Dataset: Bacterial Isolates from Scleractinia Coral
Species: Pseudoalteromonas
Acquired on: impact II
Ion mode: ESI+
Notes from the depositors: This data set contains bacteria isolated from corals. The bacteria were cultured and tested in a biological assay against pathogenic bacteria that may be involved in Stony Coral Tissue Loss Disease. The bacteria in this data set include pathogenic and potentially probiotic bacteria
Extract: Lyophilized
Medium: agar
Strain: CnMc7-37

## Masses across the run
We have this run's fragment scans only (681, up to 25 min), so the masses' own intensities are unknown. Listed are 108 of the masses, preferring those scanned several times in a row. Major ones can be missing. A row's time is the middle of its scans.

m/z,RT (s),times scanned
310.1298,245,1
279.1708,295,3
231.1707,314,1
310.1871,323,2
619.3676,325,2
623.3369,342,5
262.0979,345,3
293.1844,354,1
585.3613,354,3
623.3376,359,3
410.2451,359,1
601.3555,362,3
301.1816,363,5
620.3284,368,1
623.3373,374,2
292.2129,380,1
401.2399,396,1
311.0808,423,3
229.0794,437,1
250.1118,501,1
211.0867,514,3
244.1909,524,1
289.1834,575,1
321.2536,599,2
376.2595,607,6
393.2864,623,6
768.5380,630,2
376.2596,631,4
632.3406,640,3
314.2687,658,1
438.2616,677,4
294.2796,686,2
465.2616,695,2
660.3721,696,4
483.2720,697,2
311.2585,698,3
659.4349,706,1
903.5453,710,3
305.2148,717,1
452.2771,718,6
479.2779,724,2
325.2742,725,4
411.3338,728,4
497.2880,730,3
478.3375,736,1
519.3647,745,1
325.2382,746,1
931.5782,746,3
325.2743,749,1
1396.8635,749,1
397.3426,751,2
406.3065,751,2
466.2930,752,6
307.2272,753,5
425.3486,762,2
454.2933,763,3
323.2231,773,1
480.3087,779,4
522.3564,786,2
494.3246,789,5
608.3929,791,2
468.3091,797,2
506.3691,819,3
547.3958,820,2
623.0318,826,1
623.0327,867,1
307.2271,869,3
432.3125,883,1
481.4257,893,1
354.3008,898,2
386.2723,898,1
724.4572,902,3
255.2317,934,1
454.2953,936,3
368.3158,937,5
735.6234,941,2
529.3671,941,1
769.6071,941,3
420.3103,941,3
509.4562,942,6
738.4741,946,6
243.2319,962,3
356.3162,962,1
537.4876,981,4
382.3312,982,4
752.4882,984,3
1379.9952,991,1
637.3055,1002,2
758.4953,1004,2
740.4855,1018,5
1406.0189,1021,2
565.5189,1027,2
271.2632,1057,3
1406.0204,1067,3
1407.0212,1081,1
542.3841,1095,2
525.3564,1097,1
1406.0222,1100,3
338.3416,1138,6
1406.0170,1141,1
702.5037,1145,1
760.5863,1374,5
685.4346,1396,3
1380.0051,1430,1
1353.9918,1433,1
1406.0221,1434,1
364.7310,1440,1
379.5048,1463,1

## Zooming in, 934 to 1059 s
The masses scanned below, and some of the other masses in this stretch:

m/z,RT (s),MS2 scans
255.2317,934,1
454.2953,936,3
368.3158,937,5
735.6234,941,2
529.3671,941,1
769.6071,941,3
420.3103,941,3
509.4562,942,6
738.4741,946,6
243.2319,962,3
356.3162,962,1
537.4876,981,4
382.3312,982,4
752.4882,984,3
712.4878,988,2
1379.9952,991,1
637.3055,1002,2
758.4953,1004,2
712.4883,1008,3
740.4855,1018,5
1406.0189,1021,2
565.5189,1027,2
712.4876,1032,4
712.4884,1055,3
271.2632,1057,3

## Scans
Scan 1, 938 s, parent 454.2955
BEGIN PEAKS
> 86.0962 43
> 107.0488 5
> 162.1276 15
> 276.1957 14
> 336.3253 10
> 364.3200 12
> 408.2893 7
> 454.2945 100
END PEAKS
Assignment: Tentative composition C28H40NO4+. Confidence 0.72.
Peak assignments:
- 454.2945 C28H40NO4+ precursor
- 408.2893 C27H38NO2+ loss of CH2O2
- 276.1957 C17H26NO2+
- 162.1276 C11H16N+
- 107.0488 C7H7O+
- 86.0962 C5H12N+

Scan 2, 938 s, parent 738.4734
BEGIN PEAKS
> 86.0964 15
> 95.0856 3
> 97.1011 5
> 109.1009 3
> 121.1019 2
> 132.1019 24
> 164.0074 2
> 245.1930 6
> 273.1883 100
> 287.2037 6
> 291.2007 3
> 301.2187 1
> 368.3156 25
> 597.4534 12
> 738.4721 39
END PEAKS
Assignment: Mass differences fit C2H8NO4P to 597.4534. Small ions: 132.1019 C6H14NO2+, 86.0964 C5H12N+.

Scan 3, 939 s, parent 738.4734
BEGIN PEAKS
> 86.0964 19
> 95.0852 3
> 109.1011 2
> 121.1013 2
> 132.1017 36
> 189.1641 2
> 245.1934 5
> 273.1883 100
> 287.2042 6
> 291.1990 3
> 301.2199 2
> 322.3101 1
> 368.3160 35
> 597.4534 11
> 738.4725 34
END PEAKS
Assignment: Mass differences fit C2H8NO4P to 597.4534. Small ions: 86.0964 C5H12N+.

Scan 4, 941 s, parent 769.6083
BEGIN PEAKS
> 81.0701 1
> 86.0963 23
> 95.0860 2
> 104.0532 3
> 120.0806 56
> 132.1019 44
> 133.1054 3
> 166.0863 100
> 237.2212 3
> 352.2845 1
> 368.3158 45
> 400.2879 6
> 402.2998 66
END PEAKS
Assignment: Small ions: 132.1019 C6H14NO2+, 120.0806 C8H10N+, 86.0963 C5H12N+.

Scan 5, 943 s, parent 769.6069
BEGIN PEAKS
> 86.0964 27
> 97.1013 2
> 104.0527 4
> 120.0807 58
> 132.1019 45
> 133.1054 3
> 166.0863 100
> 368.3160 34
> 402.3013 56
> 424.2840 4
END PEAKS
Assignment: Small ions: 132.1019 C6H14NO2+, 120.0807 C8H10N+, 86.0964 C5H12N+.

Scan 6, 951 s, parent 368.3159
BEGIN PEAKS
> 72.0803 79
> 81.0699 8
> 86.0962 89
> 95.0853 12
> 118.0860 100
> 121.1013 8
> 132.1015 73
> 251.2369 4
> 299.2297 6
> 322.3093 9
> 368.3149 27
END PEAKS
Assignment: A weak lead: FA 16:1 amide of leucine, C22H41NO3, [M+H]+. Confidence 0.67.
Peak assignments:
- 368.3149 C22H42NO3+ precursor
- 322.3093 C21H40NO+ loss of CH2O2
- 251.2369 C17H31O+
- 132.1015 C6H14NO2+
- 121.1013 C9H13+
- 118.0860 C5H12NO2+
- 95.0853 C7H11+
- 86.0962 C5H12N+
- 81.0699 C6H9+
- 72.0803 C4H10N+

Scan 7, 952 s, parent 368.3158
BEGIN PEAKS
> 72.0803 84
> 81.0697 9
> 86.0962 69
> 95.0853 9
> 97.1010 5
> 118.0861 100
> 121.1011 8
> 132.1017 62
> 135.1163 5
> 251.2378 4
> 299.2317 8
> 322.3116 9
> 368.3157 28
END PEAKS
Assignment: A weak lead: FA 16:1 amide of leucine, C22H41NO3, [M+H]+. Confidence 0.67.
Peak assignments:
- 368.3157 C22H42NO3+ precursor
- 322.3116 C21H40NO+ loss of CH2O2
- 135.1163 C10H15+
- 132.1017 C6H14NO2+
- 121.1011 C9H13+
- 118.0861 C5H12NO2+
- 97.1010 C7H13+
- 95.0853 C7H11+
- 86.0962 C5H12N+
- 81.0697 C6H9+
- 72.0803 C4H10N+

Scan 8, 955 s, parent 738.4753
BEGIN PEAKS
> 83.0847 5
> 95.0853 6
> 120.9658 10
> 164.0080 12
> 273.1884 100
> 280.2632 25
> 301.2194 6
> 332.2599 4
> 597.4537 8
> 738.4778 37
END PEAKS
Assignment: Small ions: 95.0853 C7H11+, 83.0847 C6H11+.

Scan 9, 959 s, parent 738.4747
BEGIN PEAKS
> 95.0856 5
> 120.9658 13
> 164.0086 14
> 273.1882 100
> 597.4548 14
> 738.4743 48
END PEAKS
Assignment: Mass differences fit C2H8NO4P to 597.4548. Small ions: 95.0856 C7H11+.

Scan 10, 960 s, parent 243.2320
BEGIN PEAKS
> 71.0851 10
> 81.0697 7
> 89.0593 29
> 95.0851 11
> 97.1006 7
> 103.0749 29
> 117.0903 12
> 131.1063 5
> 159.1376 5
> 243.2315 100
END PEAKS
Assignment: Likely Pentadecanoic acid, CCCCCCCCCCCCCCC(=O)O or a close isomer (C15H30O2, [M+H]+). Confidence 0.74. Likely class: Fatty Acyls.
Peak assignments:
- 243.2315 C15H31O2+ precursor
- 159.1376 C9H19O2+ loss of C6H12
- 131.1063 C7H15O2+
- 117.0903 C6H13O2+
- 103.0749 C5H11O2+
- 97.1006 C7H13+
- 95.0851 C7H11+
- 81.0697 C6H9+
- 71.0851 C5H11+
Candidates for C15H30O2 [M+H]+, with the chance of each:
- Pentadecanoic acid, CCCCCCCCCCCCCCC(=O)O 39%
- Methyl tetradecanoate, CCCCCCCCCCCCCC(=O)OC 7%
- not listed 54%

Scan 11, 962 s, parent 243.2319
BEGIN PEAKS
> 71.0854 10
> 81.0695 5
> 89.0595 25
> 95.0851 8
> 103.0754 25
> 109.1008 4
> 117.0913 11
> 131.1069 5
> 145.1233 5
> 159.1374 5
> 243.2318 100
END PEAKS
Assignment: Likely Pentadecanoic acid, CCCCCCCCCCCCCCC(=O)O or a close isomer (C15H30O2, [M+H]+). Confidence 0.74.
Peak assignments:
- 243.2318 C15H31O2+ precursor
- 159.1374 C9H19O2+ loss of C6H12
- 145.1233 C8H17O2+ loss of C7H14
- 131.1069 C7H15O2+
- 117.0913 C6H13O2+
- 109.1008 C8H13+
- 103.0754 C5H11O2+
- 95.0851 C7H11+
- 81.0695 C6H9+
- 71.0854 C5H11+
Candidates for C15H30O2 [M+H]+, with the chance of each:
- Pentadecanoic acid, CCCCCCCCCCCCCCC(=O)O 39%
- Methyl tetradecanoate, CCCCCCCCCCCCCC(=O)OC 7%
- not listed 54%

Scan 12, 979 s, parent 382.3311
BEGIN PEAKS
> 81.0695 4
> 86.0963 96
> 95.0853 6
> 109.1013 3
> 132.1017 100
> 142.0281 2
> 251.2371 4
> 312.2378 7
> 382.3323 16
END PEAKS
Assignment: C23H44NO3+; most likely C23H43NO3 as [M+H]+. No structure assigned. Confidence 0.98. Likely class: Carboxylic acids and derivatives.
Peak assignments:
- 382.3323 C23H44NO3+ precursor
- 132.1017 C6H14NO2+
- 95.0853 C7H11+
- 86.0963 C5H12N+

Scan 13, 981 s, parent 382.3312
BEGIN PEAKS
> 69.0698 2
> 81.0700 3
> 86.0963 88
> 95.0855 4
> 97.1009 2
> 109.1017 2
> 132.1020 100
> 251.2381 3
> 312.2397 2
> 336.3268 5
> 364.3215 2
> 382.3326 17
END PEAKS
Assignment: C23H44NO3+; most likely C23H43NO3 as [M+H]+. No structure assigned. Confidence 0.98. Likely class: Carboxylic acids and derivatives.
Peak assignments:
- 382.3326 C23H44NO3+ precursor
- 336.3268 C22H42NO+ loss of CH2O2
- 132.1020 C6H14NO2+
- 95.0855 C7H11+
- 86.0963 C5H12N+

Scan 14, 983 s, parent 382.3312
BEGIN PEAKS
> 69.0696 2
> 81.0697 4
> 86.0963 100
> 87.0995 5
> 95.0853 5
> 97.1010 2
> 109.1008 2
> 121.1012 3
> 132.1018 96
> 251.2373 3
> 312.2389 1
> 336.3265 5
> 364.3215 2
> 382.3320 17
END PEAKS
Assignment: C23H44NO3+; most likely C23H43NO3 as [M+H]+. No structure assigned. Confidence 0.98.
Peak assignments:
- 382.3320 C23H44NO3+ precursor
- 336.3265 C22H42NO+ loss of CH2O2
- 132.1018 C6H14NO2+
- 95.0853 C7H11+
- 86.0963 C5H12N+

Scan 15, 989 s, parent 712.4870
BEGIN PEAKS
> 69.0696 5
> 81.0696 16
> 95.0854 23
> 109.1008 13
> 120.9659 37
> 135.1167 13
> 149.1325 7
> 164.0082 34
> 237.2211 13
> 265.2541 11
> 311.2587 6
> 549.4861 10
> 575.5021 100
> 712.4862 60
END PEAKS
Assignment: C37H72NNaO8P+; most likely C37H72NO8P as [M+Na]+. No structure assigned. Confidence 0.91. Likely class: Glycerophospholipids. This scan alone may not settle the call.
Peak assignments:
- 712.4862 C37H72NNaO8P+ precursor
- 575.5021 C35H68NaO4+
- 311.2587 C19H35O3+
- 237.2211 C16H29O+
- 164.0082 C2H8NNaO4P+
- 149.1325 C11H17+
- 135.1167 C10H15+
- 109.1008 C8H13+
- 95.0854 C7H11+
- 81.0696 C6H9+
- 69.0696 C5H9+

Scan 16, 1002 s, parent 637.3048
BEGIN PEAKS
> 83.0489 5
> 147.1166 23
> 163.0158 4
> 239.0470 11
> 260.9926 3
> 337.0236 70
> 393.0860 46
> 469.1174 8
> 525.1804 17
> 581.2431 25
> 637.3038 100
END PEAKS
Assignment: Tentatively CC(C)(C)c1ccc(OP2(=O)OCC3(CO2)COP(=O)(Oc2ccc(C(C)(C)C)cc2C(C)(C)C)OC3)c(C(C)(C)C)c1 (C33H50O8P2, [M+H]+). Confidence 0.64.
Peak assignments:
- 637.3038 C33H51O8P2+ precursor
- 581.2431 C29H43O8P2+ loss of C4H8
- 525.1804 C25H35O8P2+
- 469.1174 C21H27O8P2+
- 393.0860 C15H23O8P2+
- 337.0236 C11H15O8P2+
- 239.0470 C11H12O4P+
- 163.0158 C5H8O4P+
- 147.1166 C11H15+
- 83.0489 C5H7O+
Candidates for C33H50O8P2 [M+H]+, with the chance of each:
- CC(C)(C)c1ccc(OP2(=O)OCC3(CO2)COP(=O)(Oc2ccc(C(C)(C)C)cc2C(C)(C)C)OC3)c(C(C)(C)C)c1 64%
- not listed 36%

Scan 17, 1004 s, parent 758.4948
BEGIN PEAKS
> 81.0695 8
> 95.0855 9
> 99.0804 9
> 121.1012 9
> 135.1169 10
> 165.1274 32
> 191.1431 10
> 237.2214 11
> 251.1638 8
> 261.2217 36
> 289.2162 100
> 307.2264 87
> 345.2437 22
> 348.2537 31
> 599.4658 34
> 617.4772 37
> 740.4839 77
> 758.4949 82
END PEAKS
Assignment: Formula candidates: C40H73NO10P+ 0.61; C42H68N3O9+ 0.22; C38H74NNaO10P+ 0.10. If right, neutral C40H72NO10P, [M+H]+. Assuming C40H73NO10P+: peaks explained: 740.4839 C40H71NO9P+, 617.4772 C38H65O6+, 348.2537 C21H34NO3+, 345.2437 C22H33O3+, 307.2264 C19H31O3+, 289.2162 C19H29O2+, 261.2217 C18H29O+, 251.1638 C15H23O3+, 237.2214 C16H29O+, 191.1431 C13H19O+, 165.1274 C11H17O+, 135.1169 C10H15+, 121.1012 C9H13+, 99.0804 C6H11O+, 95.0855 C7H11+, 81.0695 C6H9+. Mass differences fit H2O to 740.4839, C2H8NO4P to 617.4772.

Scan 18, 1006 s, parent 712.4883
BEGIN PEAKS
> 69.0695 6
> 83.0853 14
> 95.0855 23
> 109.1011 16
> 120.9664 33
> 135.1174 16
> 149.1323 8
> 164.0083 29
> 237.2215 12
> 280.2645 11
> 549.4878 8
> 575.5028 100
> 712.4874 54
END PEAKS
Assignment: C37H72NNaO8P+; most likely C37H72NO8P as [M+Na]+. No structure assigned. This scan alone may not settle the call. Confidence 0.89.
Peak assignments:
- 712.4874 C37H72NNaO8P+ precursor
- 575.5028 C35H68NaO4+
- 280.2645 C18H34NO+
- 237.2215 C16H29O+
- 164.0083 C2H8NNaO4P+
- 149.1323 C11H17+
- 135.1174 C10H15+
- 109.1011 C8H13+
- 95.0855 C7H11+
- 83.0853 C6H11+
- 69.0695 C5H9+

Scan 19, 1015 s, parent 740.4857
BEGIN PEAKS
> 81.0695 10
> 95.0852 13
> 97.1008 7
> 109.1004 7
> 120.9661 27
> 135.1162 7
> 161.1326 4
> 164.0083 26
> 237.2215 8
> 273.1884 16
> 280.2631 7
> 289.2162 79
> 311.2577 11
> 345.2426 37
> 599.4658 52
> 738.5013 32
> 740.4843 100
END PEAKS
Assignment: Mass differences fit C2H8NO4P to 599.4658. Small ions: 161.1326 C12H17+, 135.1162 C10H15+, 109.1004 C8H13+, 97.1008 C7H13+, 95.0852 C7H11+, 81.0695 C6H9+.

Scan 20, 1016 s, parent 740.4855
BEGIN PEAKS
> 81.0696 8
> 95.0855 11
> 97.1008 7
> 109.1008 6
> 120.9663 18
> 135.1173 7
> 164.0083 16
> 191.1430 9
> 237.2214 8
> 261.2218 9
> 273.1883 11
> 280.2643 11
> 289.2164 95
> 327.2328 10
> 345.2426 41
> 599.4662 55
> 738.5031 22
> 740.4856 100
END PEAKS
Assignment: Mass differences fit C2H8NO4P to 599.4662. Small ions: 135.1173 C10H15+, 109.1008 C8H13+, 97.1008 C7H13+, 95.0855 C7H11+, 81.0696 C6H9+.

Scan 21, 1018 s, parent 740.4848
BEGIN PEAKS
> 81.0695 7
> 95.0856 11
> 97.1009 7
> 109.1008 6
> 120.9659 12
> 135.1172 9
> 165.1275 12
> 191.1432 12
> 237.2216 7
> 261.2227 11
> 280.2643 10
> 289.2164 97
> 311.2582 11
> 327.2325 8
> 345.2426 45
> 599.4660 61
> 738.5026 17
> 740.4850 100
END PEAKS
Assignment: Tentative composition C40H71NO9P+.
Peak assignments:
- 740.4850 C40H71NO9P+ precursor
- 599.4660 C38H63O5+
- 345.2426 C22H33O3+
- 327.2325 C22H31O2+
- 311.2582 C19H35O3+
- 289.2164 C19H29O2+
- 280.2643 C18H34NO+
- 261.2227 C18H29O+
- 237.2216 C16H29O+
- 191.1432 C13H19O+
- 165.1275 C11H17O+
- 135.1172 C10H15+
- 109.1008 C8H13+
- 97.1009 C7H13+
- 95.0856 C7H11+
- 81.0695 C6H9+

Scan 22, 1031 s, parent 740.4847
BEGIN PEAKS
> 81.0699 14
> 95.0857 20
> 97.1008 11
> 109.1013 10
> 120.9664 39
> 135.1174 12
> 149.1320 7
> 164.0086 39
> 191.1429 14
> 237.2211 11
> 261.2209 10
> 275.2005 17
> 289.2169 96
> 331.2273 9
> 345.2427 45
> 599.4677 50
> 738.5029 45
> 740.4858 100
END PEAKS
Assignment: Mass differences fit C2H8NO4P to 599.4677. Small ions: 149.1320 C11H17+, 135.1174 C10H15+, 109.1013 C8H13+, 97.1008 C7H13+, 95.0857 C7H11+, 81.0699 C6H9+.

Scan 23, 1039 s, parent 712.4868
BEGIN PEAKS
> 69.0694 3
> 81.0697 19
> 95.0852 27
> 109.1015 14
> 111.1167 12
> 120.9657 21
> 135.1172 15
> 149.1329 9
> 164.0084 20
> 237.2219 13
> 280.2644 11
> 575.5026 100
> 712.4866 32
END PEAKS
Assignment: C37H72NNaO8P+; most likely C37H72NO8P as [M+Na]+. No structure assigned. Confidence 0.90. Likely class: Glycerophospholipids. This scan alone may not settle the call.
Peak assignments:
- 712.4866 C37H72NNaO8P+ precursor
- 575.5026 C35H68NaO4+
- 280.2644 C18H34NO+
- 237.2219 C16H29O+
- 164.0084 C2H8NNaO4P+
- 149.1329 C11H17+
- 135.1172 C10H15+
- 111.1167 C8H15+
- 109.1015 C8H13+
- 95.0852 C7H11+
- 81.0697 C6H9+

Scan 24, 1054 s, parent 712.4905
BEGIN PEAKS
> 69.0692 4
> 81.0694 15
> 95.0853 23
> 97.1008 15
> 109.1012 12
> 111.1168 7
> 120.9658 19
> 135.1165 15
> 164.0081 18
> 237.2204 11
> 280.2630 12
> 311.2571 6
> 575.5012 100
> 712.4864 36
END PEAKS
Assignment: C37H72NNaO8P+; most likely C37H72NO8P as [M+Na]+. No structure assigned. This scan alone may not settle the call. Confidence 0.90.
Peak assignments:
- 712.4864 C37H72NNaO8P+ precursor
- 575.5012 C35H68NaO4+
- 280.2630 C18H34NO+
- 237.2204 C16H29O+
- 164.0081 C2H8NNaO4P+
- 135.1165 C10H15+
- 111.1168 C8H15+
- 109.1012 C8H13+
- 97.1008 C7H13+
- 95.0853 C7H11+
- 81.0694 C6H9+
- 69.0692 C5H9+

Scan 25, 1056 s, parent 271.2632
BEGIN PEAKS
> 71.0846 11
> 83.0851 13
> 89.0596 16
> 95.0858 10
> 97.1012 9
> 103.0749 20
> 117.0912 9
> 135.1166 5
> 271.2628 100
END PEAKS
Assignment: C17H35O2+; most likely C17H34O2 as [M+H]+. No structure assigned. Confidence 0.98.
Peak assignments:
- 271.2628 C17H35O2+ precursor
- 135.1166 C10H15+
- 117.0912 C6H13O2+
- 103.0749 C5H11O2+
- 97.1012 C7H13+
- 95.0858 C7H11+
- 83.0851 C6H11+
- 71.0846 C5H11+
Candidates for C17H34O2 [M+H]+, with the chance of each:
- FA 17:0, CCCCCCCCCCCCCCCCC(=O)O 21%
- Ethyl pentadecanoate, CCCCCCCCCCCCCCC(=O)OCC 8%
- not listed 71%

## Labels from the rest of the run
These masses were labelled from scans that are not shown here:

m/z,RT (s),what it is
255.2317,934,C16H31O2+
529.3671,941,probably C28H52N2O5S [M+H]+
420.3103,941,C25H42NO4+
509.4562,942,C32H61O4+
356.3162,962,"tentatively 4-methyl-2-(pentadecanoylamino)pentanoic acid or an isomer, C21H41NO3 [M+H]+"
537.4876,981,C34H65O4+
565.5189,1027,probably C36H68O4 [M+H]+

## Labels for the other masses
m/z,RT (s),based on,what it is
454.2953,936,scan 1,tentatively C28H40NO4+
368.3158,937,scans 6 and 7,"tentatively FA 16:1 amide of leucine, C22H41NO3 [M+H]+"
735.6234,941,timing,probably [2M+H]+ of the molecule that gives 368.3158 (tentatively FA 16:1 amide of leucine)
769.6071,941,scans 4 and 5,not assigned
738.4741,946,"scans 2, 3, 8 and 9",not assigned
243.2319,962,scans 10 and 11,"likely Pentadecanoic acid or an isomer, C15H30O2 [M+H]+"
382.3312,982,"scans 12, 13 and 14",probably C23H43NO3 [M+H]+
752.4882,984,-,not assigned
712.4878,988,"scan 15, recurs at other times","probably C37H72NO8P [M+Na]+ (perhaps background, or a peak's tail)"
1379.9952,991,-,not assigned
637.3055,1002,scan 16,"tentatively CC(C)(C)c1ccc(OP2(=O)OCC3(CO2)COP(=O)(Oc2ccc(C(C)(C)C)cc2C(C)(C)C)OC3)c(C(C)(C)C)c1, C33H50O8P2 [M+H]+, usually a lab contaminant"
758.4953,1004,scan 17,not assigned
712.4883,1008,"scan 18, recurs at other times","probably C37H72NO8P [M+Na]+ (perhaps background, or a peak's tail)"
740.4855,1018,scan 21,tentatively C40H71NO9P+
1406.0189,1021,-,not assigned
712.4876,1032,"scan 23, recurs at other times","probably C37H72NO8P [M+Na]+ (perhaps background, or a peak's tail)"
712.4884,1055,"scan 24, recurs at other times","probably C37H72NO8P [M+Na]+ (perhaps background, or a peak's tail)"
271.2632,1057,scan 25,probably C17H34O2 [M+H]+

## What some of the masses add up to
- At 937 s, 2 masses probably come from one molecule, tentatively FA 16:1 amide of leucine (C22H41NO3): 368.3158 [M+H]+ and 735.6234 [2M+H]+.